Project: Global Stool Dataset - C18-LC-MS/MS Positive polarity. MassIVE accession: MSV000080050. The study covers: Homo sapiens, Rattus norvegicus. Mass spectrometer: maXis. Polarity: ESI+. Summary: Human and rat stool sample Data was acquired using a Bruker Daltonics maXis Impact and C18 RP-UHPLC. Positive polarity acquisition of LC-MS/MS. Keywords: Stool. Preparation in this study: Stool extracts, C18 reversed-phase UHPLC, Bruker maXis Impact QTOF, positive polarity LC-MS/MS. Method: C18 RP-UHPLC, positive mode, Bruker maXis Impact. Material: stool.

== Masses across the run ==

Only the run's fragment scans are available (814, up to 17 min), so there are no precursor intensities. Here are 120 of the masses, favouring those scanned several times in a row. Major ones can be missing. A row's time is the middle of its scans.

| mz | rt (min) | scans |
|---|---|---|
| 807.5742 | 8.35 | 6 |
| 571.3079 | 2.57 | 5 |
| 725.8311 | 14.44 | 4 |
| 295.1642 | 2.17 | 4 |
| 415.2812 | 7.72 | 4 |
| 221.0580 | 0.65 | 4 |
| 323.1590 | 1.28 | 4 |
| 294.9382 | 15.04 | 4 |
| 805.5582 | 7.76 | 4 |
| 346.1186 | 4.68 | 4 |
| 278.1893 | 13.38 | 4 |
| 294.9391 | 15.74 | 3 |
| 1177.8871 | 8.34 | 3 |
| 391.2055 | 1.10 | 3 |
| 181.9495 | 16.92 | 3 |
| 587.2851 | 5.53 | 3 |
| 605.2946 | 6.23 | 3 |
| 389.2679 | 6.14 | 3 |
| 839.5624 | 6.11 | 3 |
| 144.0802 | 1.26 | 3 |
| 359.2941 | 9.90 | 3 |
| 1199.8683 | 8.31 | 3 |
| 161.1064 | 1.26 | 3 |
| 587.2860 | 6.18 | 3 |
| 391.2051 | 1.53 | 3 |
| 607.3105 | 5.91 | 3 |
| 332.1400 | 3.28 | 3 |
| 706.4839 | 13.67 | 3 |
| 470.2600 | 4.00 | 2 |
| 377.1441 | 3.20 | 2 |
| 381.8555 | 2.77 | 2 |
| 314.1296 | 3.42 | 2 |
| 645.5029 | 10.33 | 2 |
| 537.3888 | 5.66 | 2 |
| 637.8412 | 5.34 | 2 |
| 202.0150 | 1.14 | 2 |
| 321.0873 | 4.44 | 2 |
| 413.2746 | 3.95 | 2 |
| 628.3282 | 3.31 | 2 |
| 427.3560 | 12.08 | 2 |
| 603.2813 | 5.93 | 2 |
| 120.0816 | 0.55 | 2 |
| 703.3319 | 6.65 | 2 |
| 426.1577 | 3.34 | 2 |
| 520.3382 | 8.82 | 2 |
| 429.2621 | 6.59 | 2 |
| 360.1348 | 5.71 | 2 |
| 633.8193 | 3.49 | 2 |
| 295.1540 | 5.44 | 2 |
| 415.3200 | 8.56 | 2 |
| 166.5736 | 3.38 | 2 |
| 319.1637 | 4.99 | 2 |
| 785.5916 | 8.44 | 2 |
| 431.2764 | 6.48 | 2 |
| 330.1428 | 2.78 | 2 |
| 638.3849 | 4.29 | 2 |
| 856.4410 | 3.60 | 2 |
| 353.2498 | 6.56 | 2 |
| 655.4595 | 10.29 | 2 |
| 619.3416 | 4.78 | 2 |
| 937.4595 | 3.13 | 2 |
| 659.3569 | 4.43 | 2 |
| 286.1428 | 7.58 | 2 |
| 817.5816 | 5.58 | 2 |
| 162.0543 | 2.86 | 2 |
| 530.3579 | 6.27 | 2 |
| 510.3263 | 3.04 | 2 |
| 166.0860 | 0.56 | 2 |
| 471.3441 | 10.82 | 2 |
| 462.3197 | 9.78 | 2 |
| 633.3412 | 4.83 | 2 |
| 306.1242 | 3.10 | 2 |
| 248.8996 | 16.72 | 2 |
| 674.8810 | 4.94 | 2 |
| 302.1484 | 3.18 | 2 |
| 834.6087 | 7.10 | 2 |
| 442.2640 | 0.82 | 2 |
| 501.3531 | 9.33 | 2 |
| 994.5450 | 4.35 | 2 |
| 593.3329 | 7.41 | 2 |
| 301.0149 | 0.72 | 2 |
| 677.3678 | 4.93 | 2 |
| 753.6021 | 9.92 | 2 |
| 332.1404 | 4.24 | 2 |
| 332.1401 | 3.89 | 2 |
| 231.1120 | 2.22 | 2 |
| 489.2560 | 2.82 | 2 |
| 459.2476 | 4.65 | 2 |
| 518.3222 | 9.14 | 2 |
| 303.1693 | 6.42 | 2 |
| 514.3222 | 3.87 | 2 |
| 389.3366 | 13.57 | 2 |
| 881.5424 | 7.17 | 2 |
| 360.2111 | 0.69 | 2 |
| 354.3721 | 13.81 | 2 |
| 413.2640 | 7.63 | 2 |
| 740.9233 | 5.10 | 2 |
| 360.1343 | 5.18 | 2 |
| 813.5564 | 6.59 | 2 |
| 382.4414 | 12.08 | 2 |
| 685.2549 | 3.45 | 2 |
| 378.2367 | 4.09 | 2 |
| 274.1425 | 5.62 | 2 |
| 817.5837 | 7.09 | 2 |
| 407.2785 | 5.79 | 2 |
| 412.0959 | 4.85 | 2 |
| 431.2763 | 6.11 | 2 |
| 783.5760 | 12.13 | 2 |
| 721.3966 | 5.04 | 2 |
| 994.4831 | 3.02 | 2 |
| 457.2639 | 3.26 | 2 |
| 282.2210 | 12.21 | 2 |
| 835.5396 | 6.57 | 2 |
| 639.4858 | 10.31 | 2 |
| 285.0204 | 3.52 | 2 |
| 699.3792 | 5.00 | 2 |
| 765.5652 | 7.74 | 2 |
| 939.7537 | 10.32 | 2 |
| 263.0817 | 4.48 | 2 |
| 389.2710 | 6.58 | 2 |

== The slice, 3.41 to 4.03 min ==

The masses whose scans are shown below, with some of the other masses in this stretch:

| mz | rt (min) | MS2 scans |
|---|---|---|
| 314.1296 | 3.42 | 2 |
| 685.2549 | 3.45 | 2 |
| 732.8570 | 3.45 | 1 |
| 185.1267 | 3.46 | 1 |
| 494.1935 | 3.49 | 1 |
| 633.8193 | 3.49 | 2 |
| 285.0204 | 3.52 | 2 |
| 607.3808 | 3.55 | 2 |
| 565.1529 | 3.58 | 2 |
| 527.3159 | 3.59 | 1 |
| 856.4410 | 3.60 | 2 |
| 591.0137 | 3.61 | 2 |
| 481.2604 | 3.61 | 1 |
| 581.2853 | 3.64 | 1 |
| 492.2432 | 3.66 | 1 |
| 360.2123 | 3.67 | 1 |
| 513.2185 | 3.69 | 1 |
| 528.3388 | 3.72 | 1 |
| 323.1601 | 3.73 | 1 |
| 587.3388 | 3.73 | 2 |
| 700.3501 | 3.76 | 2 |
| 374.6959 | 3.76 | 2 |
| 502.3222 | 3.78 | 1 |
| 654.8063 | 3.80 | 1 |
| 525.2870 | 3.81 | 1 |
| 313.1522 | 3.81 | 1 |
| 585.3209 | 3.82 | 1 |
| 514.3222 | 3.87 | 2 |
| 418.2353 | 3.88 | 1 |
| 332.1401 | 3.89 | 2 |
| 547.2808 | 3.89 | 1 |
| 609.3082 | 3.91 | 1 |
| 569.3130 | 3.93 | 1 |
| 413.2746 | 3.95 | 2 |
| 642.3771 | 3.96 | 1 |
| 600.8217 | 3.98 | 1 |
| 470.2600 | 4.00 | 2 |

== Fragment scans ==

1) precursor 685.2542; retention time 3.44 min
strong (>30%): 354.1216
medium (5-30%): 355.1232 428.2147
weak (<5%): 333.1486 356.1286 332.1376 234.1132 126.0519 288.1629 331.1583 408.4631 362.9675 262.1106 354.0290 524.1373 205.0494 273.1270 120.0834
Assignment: Level 4: C36H39F3N2O6S | [M+H]+.

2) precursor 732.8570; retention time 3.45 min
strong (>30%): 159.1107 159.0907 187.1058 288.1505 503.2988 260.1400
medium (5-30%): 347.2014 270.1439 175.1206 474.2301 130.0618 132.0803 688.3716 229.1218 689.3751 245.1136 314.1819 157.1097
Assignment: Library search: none. Formula: undetermined. By mass alone: 159.0907 C10H11N2+, 132.0803 C9H10N+.

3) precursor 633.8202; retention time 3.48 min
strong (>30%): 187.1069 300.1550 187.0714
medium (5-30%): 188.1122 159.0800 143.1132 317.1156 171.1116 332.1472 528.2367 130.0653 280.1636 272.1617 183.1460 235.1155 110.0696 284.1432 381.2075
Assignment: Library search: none. Formula: undetermined. By mass alone: 130.0653 C9H8N+.

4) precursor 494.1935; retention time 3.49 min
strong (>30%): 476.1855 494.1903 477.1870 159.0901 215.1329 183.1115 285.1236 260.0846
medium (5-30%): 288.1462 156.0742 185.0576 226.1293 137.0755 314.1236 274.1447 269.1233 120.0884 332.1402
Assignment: Tentative composition C23H29FN3O8+. Estimated probability 0.59.
Assigned peaks: 494.1903: C23H29FN3O8+ precursor; 477.1870: C23H28FN3O7+•; 269.1233: C10H21O8+; 226.1293: C11H18N2O3+•; 183.1115: C9H15N2O2+; 159.0901: C10H11N2+; 137.0755: C9H10F+
Candidates for C23H28FN3O8 [M+H]+, with the chance of each: 0.23 O=C(O)c1cn(C2CC2)c2cc(N3CCN(C4OC(CO)C(O)C(O)C4O)CC3)c(F)cc2c1=O; 0.77 none of these

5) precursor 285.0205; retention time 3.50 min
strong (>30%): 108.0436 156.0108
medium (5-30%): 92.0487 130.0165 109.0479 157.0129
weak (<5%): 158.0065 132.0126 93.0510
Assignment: Likely Sulfachloropyridazine, Nc1ccc(S(=O)(=O)Nc2ccc(Cl)nn2)cc1 (C10H9ClN4O2S, [M+H]+). Estimated probability 0.90.
Assigned peaks: 156.0108: C6H6NO2S+; 130.0165: C4H5ClN3+; 108.0436: C6H6NO+; 92.0487: C6H6N+
Candidates for C10H9ClN4O2S [M+H]+, with the chance of each: 0.90 Sulfachloropyridazine, Nc1ccc(S(=O)(=O)Nc2ccc(Cl)nn2)cc1; 0.04 Sulfaclozine, Nc1ccc(S(=O)(=O)Nc2cncc(Cl)n2)cc1; 0.06 none of these

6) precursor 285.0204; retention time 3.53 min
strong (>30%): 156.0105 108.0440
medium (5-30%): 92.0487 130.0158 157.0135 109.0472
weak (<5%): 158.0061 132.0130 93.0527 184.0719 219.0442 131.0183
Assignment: [M+H]+ of C10H9ClN4O2S: Sulfachloropyridazine, Nc1ccc(S(=O)(=O)Nc2ccc(Cl)nn2)cc1. Estimated probability 0.90.
Assigned peaks: 156.0105: C6H6NO2S+; 130.0158: C4H5ClN3+; 108.0440: C6H6NO+; 92.0487: C6H6N+
Candidates for C10H9ClN4O2S [M+H]+, with the chance of each: 0.90 Sulfachloropyridazine, Nc1ccc(S(=O)(=O)Nc2ccc(Cl)nn2)cc1; 0.04 Sulfaclozine, Nc1ccc(S(=O)(=O)Nc2cncc(Cl)n2)cc1; 0.06 none of these

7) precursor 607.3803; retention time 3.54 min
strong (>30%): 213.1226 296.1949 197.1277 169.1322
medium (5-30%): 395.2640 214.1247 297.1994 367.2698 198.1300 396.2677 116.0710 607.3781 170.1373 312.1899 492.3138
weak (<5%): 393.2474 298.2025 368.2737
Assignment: [M+H]+ of C30H50N6O7; a weak lead is CC(C)C(NC(=O)C1CCCN1)C(=O)NC(C(=O)NC(C(=O)N1CCCC1C(=O)N1CCCC1C(=O)O)C(C)C)C(C)C or something close to it. Estimated probability 0.64.
Assigned peaks: 607.3781: C30H51N6O7+ precursor; 492.3138: C25H42N5O5+; 395.2640: C20H35N4O4+; 312.1899: C15H26N3O4+; 296.1949: C15H26N3O3+; 213.1226: C10H17N2O3+; 197.1277: C10H17N2O2+; 169.1322: C9H17N2O+; 116.0710: C5H10NO2+

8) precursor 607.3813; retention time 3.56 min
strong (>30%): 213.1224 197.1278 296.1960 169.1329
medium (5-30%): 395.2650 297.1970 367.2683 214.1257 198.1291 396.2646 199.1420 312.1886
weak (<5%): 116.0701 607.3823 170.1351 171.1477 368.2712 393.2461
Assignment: [M+H]+ of C30H50N6O7; a weak lead is CC(C)C(NC(=O)C1CCCN1)C(=O)NC(C(=O)NC(C(=O)N1CCCC1C(=O)N1CCCC1C(=O)O)C(C)C)C(C)C or something close to it. Estimated probability 0.64.
Assigned peaks: 607.3823: C30H51N6O7+ precursor; 296.1960: C15H26N3O3+; 213.1224: C10H17N2O3+; 199.1420: C10H19N2O2+; 197.1278: C10H17N2O2+; 169.1329: C9H17N2O+; 116.0701: C5H10NO2+

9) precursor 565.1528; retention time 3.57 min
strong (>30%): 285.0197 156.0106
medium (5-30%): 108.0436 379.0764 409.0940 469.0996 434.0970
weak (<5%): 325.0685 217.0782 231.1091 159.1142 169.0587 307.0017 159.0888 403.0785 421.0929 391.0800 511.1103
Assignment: Ion formula C26H29O14+; adduct and structure open. A better scan would help confirm this. Some main peaks are unassigned, so the spectrum may be mixed.

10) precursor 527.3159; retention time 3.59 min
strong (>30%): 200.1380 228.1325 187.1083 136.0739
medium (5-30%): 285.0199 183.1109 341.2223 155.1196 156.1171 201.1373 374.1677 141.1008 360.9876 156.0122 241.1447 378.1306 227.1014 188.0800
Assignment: Ion C24H43N6O7+, likely [M+H]+ of C24H42N6O7; structure open. A better scan would help confirm this. Estimated probability 0.82.
Assigned peaks: 341.2223: C21H29N2O2+; 228.1325: C10H18N3O3+; 201.1373: C13H17N2+; 200.1380: C9H18N3O2+; 188.0800: C10H10N3O+; 187.1083: C11H13N3+•; 183.1109: C9H15N2O2+; 156.0122: C2H6NO7+; 141.1008: C7H13N2O+

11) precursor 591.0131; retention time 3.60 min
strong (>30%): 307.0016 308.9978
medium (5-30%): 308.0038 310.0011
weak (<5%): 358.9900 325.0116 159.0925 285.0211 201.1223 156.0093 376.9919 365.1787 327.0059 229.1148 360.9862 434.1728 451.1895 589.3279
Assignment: Ion formula C20H18Cl2N8NaO4S2+; adduct and structure open. Estimated probability 0.97. Likely class: Benzene and substituted derivatives.

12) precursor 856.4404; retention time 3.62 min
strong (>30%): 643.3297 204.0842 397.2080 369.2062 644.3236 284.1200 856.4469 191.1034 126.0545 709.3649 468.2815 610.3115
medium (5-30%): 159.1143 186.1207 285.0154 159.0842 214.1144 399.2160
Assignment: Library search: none. Formula: undetermined. By mass alone: 126.0545 C6H8NO2+.

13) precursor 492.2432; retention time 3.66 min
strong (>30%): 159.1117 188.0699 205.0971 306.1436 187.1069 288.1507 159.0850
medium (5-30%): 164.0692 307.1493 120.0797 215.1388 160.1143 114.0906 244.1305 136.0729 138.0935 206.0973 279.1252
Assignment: Ion C23H34N5O7+, likely [M+H]+ of C23H33N5O7; structure open. Estimated probability 0.92.
Assigned peaks: 306.1436: C15H20N3O4+; 288.1507: C7H22N5O7+; 279.1252: C18H17NO2+•; 215.1388: C10H19N2O3+; 205.0971: C11H13N2O2+; 188.0699: C11H10NO2+; 187.1069: C8H15N2O3+; 164.0692: C9H10NO2+; 159.1117: C7H15N2O2+; 120.0797: C8H10N+; 114.0906: C6H12NO+
Candidates for C23H33N5O7 [M+H]+, with the chance of each: 0.21 CC(C)C(NC(=O)C(N)CO)C(=O)NC(C(=O)NC(Cc1c[nH]c2ccccc12)C(=O)O)C(C)O (in silico); 0.79 none of these

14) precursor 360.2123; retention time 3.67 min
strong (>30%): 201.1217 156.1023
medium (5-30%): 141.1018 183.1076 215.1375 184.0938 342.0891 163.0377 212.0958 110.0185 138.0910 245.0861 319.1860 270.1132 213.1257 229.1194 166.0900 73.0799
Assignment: Tentative composition C16H30N3O6+. A better scan would help confirm this. Estimated probability 0.81.
Assigned peaks: 319.1860: C14H27N2O6+; 215.1375: C10H19N2O3+; 213.1257: C15H17O+; 201.1217: C9H17N2O3+; 163.0377: C9H7O3+; 141.1018: C7H13N2O+; 138.0910: C8H12NO+

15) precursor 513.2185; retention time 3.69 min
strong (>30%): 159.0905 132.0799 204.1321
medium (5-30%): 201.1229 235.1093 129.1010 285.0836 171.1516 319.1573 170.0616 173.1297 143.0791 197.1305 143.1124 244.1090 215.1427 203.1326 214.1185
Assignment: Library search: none. Formula: undetermined. By mass alone: 159.0905 C10H11N2+, 132.0799 C9H10N+.

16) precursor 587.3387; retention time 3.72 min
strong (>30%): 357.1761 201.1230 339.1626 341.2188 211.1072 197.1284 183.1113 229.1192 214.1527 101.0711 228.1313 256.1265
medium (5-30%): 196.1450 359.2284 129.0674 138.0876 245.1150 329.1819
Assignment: Ion C26H47N6O9+, likely [M+H]+ of C26H46N6O9; structure open. Estimated probability 0.95. Likely class: Carboxylic acids and derivatives.
Assigned peaks: 341.2188: C18H31NO5+•; 245.1150: C15H17O3+; 229.1192: C11H13N6+; 228.1313: C8H16N6O2+•; 211.1072: C10H15N2O3+; 201.1230: C9H17N2O3+; 197.1284: C10H17N2O2+; 183.1113: C9H15N2O2+; 138.0876: C3H12N3O3+; 101.0711: C4H9N2O+

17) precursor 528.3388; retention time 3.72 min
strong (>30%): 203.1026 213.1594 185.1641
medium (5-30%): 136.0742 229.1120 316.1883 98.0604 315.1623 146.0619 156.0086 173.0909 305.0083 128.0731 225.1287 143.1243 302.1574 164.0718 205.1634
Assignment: Ion C25H46N5O7+, likely [M+H]+ of C25H45N5O7; structure open. A better scan would help confirm this. Estimated probability 0.92.
Assigned peaks: 302.1574: C14H24NO6+; 229.1120: C5H17N4O6+; 213.1594: C11H21N2O2+; 205.1634: C8H21N4O2+; 203.1026: C8H15N2O4+; 185.1641: C10H21N2O+; 173.0909: C7H13N2O3+; 136.0742: C8H10NO+; 98.0604: C5H8NO+
Candidates for C25H45N5O7 [M+H]+, with the chance of each: 0.10 CC(C)CC(NC(=O)C(N)C(C)C)C(=O)NC(CC(C)C)C(=O)N1CCCC1C(=O)NC(CO)C(=O)O; 0.90 none of these

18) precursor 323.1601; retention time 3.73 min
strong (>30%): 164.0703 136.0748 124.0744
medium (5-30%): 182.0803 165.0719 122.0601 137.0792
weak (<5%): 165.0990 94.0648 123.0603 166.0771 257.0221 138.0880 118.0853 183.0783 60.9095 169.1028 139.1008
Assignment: Tentative composition C16H23N2O5+. Estimated probability 0.51.
Assigned peaks: 182.0803: C9H12NO3+; 164.0703: C9H10NO2+; 136.0748: C8H10NO+; 124.0744: C7H10NO+; 122.0601: C7H8NO+; 94.0648: C6H8N+

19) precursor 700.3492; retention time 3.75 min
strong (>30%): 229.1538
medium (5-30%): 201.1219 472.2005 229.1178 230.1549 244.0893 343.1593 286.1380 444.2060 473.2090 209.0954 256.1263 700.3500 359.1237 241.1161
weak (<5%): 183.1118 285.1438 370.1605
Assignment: Tentative composition C30H50N7O12+. Estimated probability 0.69.
Assigned peaks: 700.3500: C30H50N7O12+ precursor; 472.2005: C19H30N5O9+; 241.1161: C11H17N2O4+; 229.1538: C11H21N2O3+; 209.0954: C15H13O+; 201.1219: C9H17N2O3+; 183.1118: C9H15N2O2+

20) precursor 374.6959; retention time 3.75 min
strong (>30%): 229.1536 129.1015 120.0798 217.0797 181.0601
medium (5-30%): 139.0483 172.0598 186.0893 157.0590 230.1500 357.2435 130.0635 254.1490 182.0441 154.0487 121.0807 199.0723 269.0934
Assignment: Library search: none. Formula: undetermined. By mass alone: 120.0798 C8H10N+.

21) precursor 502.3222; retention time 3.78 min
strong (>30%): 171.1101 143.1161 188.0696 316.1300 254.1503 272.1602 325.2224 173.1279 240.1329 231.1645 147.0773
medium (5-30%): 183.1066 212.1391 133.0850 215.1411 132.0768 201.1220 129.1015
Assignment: Ion C23H44N5O7+, likely [M+H]+ of C23H43N5O7; structure open. A better scan would help confirm this. Estimated probability 0.87.
Assigned peaks: 325.2224: C16H29N4O3+; 240.1329: C11H18N3O3+; 215.1411: C15H19O+; 212.1391: C10H18N3O2+; 201.1220: C9H17N2O3+; 188.0696: C11H10NO2+; 183.1066: C4H15N4O4+; 173.1279: C8H17N2O2+; 147.0773: C8H9N3+•; 143.1161: C7H15N2O+; 133.0850: C6H13O3+; 132.0768: C4H10N3O2+; 129.1015: C6H13N2O+

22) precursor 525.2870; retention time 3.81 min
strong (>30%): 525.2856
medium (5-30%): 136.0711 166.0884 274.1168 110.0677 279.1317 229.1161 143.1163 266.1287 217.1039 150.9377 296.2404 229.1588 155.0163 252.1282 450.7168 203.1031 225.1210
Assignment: Tentative composition C22H46NaO12+. This ion alone may not settle the call.

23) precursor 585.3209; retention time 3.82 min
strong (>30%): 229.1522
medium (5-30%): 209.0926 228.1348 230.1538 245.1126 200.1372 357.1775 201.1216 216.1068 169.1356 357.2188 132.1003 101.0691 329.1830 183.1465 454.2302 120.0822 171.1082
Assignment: Ion C26H45N6O9+, likely [M+H]+ of C26H44N6O9; structure open. A better scan would help confirm this. Estimated probability 0.88.
Assigned peaks: 454.2302: C25H32N3O5+; 357.1775: C17H27NO7+•; 329.1830: C19H25N2O3+; 216.1068: C7H14N5O3+; 209.0926: C13H11N3+•; 201.1216: C9H17N2O3+; 200.1372: C9H18N3O2+; 132.1003: C6H14NO2+

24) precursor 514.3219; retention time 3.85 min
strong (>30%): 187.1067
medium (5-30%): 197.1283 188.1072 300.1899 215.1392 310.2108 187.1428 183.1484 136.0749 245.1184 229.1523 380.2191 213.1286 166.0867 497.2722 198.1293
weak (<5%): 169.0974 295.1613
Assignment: Ion C24H44N5O7+, likely [M+H]+ of C24H43N5O7; structure open. A better scan would help confirm this. Estimated probability 0.72.
Assigned peaks: 310.2108: C16H28N3O3+; 300.1899: C14H26N3O4+; 215.1392: C10H19N2O3+; 197.1283: C10H17N2O2+; 187.1428: C9H19N2O2+; 187.1067: C8H15N2O3+; 183.1484: C10H19N2O+; 136.0749: C8H10NO+

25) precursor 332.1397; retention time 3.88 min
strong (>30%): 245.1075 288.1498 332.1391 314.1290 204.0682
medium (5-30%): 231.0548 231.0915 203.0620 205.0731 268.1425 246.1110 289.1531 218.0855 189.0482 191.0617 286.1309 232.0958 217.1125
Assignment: Ion C17H19FN3O3+, likely [M+H]+ of C17H18FN3O3; structure open. Estimated probability 0.99.
Assigned peaks: 332.1391: C17H19FN3O3+ precursor; 314.1290: C17H17FN3O2+; 288.1498: C16H19FN3O+; 231.0548: C12H8FN2O2+; 217.1125: C13H14FN2+; 205.0731: C11H11NO3+•; 191.0617: C10H8FN2O+

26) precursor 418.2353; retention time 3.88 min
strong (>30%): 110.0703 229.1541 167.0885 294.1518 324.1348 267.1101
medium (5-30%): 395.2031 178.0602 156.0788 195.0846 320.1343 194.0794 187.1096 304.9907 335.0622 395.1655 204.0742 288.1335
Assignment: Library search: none. Formula: undetermined. By mass alone: 110.0703 C5H8N3+.

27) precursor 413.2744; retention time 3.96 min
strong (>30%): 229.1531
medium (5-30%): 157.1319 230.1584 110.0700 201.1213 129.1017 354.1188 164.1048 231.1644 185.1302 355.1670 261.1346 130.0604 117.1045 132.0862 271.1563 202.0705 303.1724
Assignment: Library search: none. Formula: undetermined. By mass alone: 129.1017 C6H13N2O+, 110.0700 C5H8N3+.

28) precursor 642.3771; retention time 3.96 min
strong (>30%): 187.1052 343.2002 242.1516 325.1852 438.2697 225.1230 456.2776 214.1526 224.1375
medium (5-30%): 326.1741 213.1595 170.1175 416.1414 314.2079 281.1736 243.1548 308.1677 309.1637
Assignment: Tentative composition C29H52N7O9+. A better scan would help confirm this. Estimated probability 0.62.
Assigned peaks: 416.1414: C15H22N5O9+; 343.2002: C20H27N2O3+; 326.1741: C20H24NO3+; 242.1516: C16H20NO+; 225.1230: C11H17N2O3+; 224.1375: C11H18N3O2+; 213.1595: C11H21N2O2+; 170.1175: C9H16NO2+

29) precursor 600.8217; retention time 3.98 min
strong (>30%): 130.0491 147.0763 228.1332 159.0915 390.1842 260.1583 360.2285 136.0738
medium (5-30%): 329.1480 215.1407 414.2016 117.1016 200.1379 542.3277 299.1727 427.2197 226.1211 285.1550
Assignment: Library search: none. Formula: undetermined. By mass alone: 130.0491 C5H8NO3+, 117.1016 C5H13N2O+.

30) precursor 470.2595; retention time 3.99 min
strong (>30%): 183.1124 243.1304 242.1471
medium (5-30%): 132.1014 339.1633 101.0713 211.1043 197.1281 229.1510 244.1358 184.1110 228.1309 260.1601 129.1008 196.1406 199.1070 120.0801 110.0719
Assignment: Ion C21H36N5O7+, likely [M+H]+ of C21H35N5O7; structure open. Estimated probability 0.83.
Assigned peaks: 339.1633: C15H23N4O5+; 260.1601: C11H22N3O4+; 243.1304: C9H17N5O3+•; 242.1471: C11H20N3O3+; 199.1070: C9H15N2O3+; 197.1281: C10H17N2O2+; 184.1110: C13H14N+; 183.1124: C9H15N2O2+; 132.1014: C6H14NO2+; 129.1008: C6H13N2O+; 120.0801: C8H10N+; 101.0713: C4H9N2O+
Candidates for C21H35N5O7 [M+H]+, with the chance of each: 0.08 CC(C)CC(NC(=O)C(CCC(N)=O)NC(=O)C(NC(=O)C1CCC(=O)N1)C(C)C)C(=O)O (in silico); 0.07 CCC(C)C(NC(=O)C(CCC(N)=O)NC(=O)C(NC(=O)C1CCC(=O)N1)C(C)C)C(=O)O (in silico); 0.85 none of these

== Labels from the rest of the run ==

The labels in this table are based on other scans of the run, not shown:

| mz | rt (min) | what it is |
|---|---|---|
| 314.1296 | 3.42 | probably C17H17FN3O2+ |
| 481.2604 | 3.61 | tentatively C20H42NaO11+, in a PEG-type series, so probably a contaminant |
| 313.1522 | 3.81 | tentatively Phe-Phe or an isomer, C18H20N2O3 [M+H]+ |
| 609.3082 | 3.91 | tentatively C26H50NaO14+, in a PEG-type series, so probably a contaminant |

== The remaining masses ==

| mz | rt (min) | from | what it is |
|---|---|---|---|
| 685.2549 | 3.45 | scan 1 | probably C36H39F3N2O6S [M+H]+ |
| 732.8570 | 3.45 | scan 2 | unknown |
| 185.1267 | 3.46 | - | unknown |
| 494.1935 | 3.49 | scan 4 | tentatively C23H29FN3O8+ |
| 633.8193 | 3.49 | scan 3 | unknown |
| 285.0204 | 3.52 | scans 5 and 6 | likely Sulfachloropyridazine, C10H9ClN4O2S [M+H]+, often an added standard |
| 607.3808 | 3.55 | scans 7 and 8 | tentatively CC(C)C(NC(=O)C1CCCN1)C(=O)NC(C(=O)NC(C(=O)N1CCCC1C(=O)N1CCCC1C(=O)O)C(C)C)C(C)C or an isomer, C30H50N6O7 [M+H]+ |
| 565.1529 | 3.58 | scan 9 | probably C26H29O14+ (the spectrum may be mixed) |
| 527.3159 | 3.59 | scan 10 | probably C24H42N6O7 [M+H]+ |
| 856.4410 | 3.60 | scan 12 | unknown |
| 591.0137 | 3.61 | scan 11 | C20H18Cl2N8NaO4S2+ |
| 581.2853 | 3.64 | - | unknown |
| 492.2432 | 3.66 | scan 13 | probably C23H33N5O7 [M+H]+ |
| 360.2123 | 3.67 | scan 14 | tentatively C16H30N3O6+ |
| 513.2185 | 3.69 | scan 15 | unknown |
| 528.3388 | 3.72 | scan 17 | probably C25H45N5O7 [M+H]+ |
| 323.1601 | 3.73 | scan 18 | tentatively C16H23N2O5+ |
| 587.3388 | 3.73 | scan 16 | probably C26H46N6O9 [M+H]+ |
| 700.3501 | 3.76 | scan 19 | tentatively C30H50N7O12+ |
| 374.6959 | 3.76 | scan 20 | unknown |
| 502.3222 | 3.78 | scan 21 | probably C23H43N5O7 [M+H]+ |
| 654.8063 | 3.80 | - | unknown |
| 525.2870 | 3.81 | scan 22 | tentatively C22H46NaO12+, in a PEG-type series, so probably a contaminant |
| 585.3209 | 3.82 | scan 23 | probably C26H44N6O9 [M+H]+ |
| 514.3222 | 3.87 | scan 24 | probably C24H43N5O7 [M+H]+ |
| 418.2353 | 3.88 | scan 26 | unknown |
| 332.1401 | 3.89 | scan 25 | probably C17H18FN3O3 [M+H]+ |
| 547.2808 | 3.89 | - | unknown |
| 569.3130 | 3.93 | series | probably an ethoxylated polymer, one of a series 44.026 Da apart in neutral mass |
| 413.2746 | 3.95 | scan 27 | unknown |
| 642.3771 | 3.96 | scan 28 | tentatively C29H52N7O9+ |
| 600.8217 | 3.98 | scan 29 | unknown |
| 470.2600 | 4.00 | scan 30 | probably C21H35N5O7 [M+H]+ |